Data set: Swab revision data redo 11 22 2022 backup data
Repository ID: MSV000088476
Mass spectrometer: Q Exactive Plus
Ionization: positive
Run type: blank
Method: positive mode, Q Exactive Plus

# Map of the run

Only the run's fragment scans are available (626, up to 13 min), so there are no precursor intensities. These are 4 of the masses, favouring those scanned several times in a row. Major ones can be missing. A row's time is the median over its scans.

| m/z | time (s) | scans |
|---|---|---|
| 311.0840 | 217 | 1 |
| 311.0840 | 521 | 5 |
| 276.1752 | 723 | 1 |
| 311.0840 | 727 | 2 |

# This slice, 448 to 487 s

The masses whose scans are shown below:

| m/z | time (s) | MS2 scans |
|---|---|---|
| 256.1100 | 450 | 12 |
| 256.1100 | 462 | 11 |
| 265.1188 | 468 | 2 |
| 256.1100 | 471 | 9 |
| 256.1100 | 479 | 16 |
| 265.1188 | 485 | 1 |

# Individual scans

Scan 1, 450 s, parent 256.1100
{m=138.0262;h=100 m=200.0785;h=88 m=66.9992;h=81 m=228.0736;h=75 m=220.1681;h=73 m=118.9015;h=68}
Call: Best ion formula, uncertain: C13H19ClNO2+. This scan alone may not settle the call.

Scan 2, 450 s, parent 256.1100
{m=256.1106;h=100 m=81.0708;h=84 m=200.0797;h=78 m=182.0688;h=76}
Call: Best ion formula, uncertain: C13H19ClNO2+. This scan alone may not settle the call.

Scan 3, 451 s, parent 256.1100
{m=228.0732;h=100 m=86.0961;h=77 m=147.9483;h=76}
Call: Best ion formula, uncertain: C13H19ClNO2+. This scan alone may not settle the call.

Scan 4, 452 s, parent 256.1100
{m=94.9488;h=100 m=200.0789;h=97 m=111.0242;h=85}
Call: Best ion formula, uncertain: C13H19ClNO2+. This scan alone may not settle the call.

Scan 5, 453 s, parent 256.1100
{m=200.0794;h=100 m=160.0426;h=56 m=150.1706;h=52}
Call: Best ion formula, uncertain: C13H19ClNO2+. This scan alone may not settle the call.

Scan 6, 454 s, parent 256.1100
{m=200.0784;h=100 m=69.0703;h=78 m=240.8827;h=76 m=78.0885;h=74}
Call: Best ion formula, uncertain: C13H19ClNO2+. This scan alone may not settle the call.

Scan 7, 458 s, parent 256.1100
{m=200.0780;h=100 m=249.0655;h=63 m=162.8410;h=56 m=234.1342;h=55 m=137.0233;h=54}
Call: Best ion formula, uncertain: C13H19ClNO2+. This scan alone may not settle the call.

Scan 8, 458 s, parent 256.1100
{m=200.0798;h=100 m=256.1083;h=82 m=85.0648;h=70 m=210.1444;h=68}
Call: Best ion formula, uncertain: C13H19ClNO2+. This scan alone may not settle the call.

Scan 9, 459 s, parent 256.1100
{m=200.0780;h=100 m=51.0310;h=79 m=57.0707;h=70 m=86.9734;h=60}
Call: Best ion formula, uncertain: C13H19ClNO2+. This scan alone may not settle the call.

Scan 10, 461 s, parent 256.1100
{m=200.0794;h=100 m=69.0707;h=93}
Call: Best ion formula, uncertain: C13H19ClNO2+. This scan alone may not settle the call.

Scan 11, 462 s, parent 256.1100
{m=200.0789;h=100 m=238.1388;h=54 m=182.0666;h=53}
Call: Best ion formula, uncertain: C13H19ClNO2+. This scan alone may not settle the call.

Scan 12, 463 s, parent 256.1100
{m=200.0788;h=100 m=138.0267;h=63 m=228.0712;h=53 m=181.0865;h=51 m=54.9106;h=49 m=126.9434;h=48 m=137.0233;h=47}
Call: Best ion formula, uncertain: C13H19ClNO2+. This scan alone may not settle the call.

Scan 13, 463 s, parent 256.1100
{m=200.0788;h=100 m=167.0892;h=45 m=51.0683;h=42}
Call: Best ion formula, uncertain: C13H19ClNO2+. This scan alone may not settle the call.

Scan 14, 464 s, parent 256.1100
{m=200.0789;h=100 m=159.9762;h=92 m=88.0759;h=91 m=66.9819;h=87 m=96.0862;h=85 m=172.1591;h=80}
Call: Best ion formula, uncertain: C13H19ClNO2+. This scan alone may not settle the call.

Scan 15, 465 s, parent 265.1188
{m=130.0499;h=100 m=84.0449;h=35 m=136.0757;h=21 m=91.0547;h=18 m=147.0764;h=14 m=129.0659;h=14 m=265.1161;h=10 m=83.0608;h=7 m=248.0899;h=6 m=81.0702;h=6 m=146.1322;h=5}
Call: C13H16N2O4, seen as [M+H]+. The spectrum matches Phenylacetylglutamine, N=C(O)CCC(N=C(O)Cc1ccccc1)C(=O)O (MSI level 2).
Assigned peaks:
  265.1161 = C13H17N2O4+ precursor
  147.0764 = C5H11N2O3+
  136.0757 = C8H10NO+ (piece *N=C(O)Cc1ccccc1)
  130.0499 = C5H8NO3+ (piece *C(CCC(=N)O)C(=O)O)
  129.0659 = C5H9N2O2+
  91.0547 = C7H7+ benzyl/tropylium
  84.0449 = C4H6NO+
  83.0608 = C4H7N2+

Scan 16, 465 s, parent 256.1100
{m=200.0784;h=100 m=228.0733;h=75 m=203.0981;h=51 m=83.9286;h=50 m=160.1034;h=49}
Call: Best ion formula, uncertain: C13H19ClNO2+. This scan alone may not settle the call.

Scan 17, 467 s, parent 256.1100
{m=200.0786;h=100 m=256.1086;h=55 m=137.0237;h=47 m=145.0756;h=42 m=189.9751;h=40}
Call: Best ion formula, uncertain: C13H19ClNO2+. This scan alone may not settle the call.

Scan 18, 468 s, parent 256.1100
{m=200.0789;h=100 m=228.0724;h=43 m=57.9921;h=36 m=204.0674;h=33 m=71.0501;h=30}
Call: Best ion formula, uncertain: C13H19ClNO2+. This scan alone may not settle the call.

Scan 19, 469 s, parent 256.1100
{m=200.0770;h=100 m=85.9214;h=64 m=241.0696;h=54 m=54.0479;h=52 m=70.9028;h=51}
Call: Best ion formula, uncertain: C13H19ClNO2+. This scan alone may not settle the call.

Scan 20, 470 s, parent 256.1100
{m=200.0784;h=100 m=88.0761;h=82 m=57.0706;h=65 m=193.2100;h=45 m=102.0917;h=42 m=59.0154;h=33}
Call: Ion C13H19ClNO2+, likely [M+H]+ of C13H18ClNO2; structure open. This scan alone may not settle the call. (p = 0.71).
Assigned peaks:
  102.0917 = C5H12NO+
  88.0761 = C4H10NO+
  57.0706 = C4H9+

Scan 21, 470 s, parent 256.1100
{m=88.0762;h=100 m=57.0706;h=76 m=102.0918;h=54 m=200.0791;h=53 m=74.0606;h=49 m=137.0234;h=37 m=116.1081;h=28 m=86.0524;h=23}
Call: Ion C13H19ClNO2+, likely [M+H]+ of C13H18ClNO2; structure open. This scan alone may not settle the call. (p = 0.70).
Assigned peaks:
  116.1081 = C6H14NO+
  102.0918 = C5H12NO+
  88.0762 = C4H10NO+
  74.0606 = C3H8NO+
  57.0706 = C4H9+

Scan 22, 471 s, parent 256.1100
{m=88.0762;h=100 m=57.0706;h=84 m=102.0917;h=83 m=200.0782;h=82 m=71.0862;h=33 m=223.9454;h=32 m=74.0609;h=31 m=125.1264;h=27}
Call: Best ion formula, uncertain: C13H19ClNO2+. This scan alone may not settle the call. (p = 0.77).
Assigned peaks:
  102.0917 = C5H12NO+
  88.0762 = C4H10NO+
  74.0609 = C3H8NO+
  71.0862 = C5H11+
  57.0706 = C4H9+

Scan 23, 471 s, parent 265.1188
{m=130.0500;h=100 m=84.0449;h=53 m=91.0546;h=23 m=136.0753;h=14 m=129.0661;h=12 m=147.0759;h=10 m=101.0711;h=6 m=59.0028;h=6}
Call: [M+H]+ of Phenylacetylglutamine (C13H16N2O4); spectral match. N=C(O)CCC(N=C(O)Cc1ccccc1)C(=O)O.
Assigned peaks:
  147.0759 = C5H11N2O3+
  136.0753 = C8H10NO+ (piece *N=C(O)Cc1ccccc1)
  130.0500 = C5H8NO3+ (piece *C(CCC(=N)O)C(=O)O)
  129.0661 = C5H9N2O2+
  101.0711 = C4H9N2O+
  91.0546 = C7H7+ benzyl/tropylium
  84.0449 = C4H6NO+

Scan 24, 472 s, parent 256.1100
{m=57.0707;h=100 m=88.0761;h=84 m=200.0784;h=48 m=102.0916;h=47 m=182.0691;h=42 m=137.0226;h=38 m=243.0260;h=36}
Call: Ion C13H19ClNO2+, likely [M+H]+ of C13H18ClNO2; structure open. This scan alone may not settle the call. (p = 0.72).
Assigned peaks:
  102.0916 = C5H12NO+
  88.0761 = C4H10NO+
  57.0707 = C4H9+

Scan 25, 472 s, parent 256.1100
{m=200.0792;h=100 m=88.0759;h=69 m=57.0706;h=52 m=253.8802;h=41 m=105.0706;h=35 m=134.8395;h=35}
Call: Best ion formula, uncertain: C13H19ClNO2+. This scan alone may not settle the call.

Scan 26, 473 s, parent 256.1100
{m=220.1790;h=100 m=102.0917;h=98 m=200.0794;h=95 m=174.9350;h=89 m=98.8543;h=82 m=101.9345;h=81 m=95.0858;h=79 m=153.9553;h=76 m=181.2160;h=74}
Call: Best ion formula, uncertain: C13H19ClNO2+. This scan alone may not settle the call.

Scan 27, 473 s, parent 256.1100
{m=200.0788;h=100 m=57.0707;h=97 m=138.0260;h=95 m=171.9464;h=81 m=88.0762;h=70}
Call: Best ion formula, uncertain: C13H19ClNO2+. This scan alone may not settle the call.

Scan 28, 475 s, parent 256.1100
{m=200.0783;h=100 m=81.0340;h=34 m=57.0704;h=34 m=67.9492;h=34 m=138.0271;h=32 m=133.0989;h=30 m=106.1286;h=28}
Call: Best ion formula, uncertain: C13H19ClNO2+. This scan alone may not settle the call.

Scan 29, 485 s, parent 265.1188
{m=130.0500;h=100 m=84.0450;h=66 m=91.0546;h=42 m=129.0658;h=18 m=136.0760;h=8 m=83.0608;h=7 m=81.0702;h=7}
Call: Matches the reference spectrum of Phenylacetylglutamine. Formula C13H16N2O4, ion [M+H]+, structure N=C(O)CCC(N=C(O)Cc1ccccc1)C(=O)O.
Assigned peaks:
  136.0760 = C8H10NO+ (piece *N=C(O)Cc1ccccc1)
  130.0500 = C5H8NO3+ (piece *C(CCC(=N)O)C(=O)O)
  129.0658 = C5H9N2O2+
  91.0546 = C7H7+ benzyl/tropylium
  84.0450 = C4H6NO+
  83.0608 = C4H7N2+

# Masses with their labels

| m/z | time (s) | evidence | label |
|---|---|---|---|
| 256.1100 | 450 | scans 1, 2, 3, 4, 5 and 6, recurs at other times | tentatively C13H19ClNO2+ (perhaps background, or a peak's tail) |
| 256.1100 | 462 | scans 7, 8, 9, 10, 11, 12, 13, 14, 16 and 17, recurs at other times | tentatively C13H19ClNO2+ (perhaps background, or a peak's tail) |
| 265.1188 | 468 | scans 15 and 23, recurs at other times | putatively Phenylacetylglutamine, C13H16N2O4 [M+H]+ (perhaps background, or a peak's tail) |
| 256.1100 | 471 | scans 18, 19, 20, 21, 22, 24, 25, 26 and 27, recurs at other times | probably C13H18ClNO2 [M+H]+ (perhaps background, or a peak's tail) |
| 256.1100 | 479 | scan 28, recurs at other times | tentatively C13H19ClNO2+ (perhaps background, or a peak's tail) |
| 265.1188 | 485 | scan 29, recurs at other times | putatively Phenylacetylglutamine, C13H16N2O4 [M+H]+ (perhaps background, or a peak's tail) |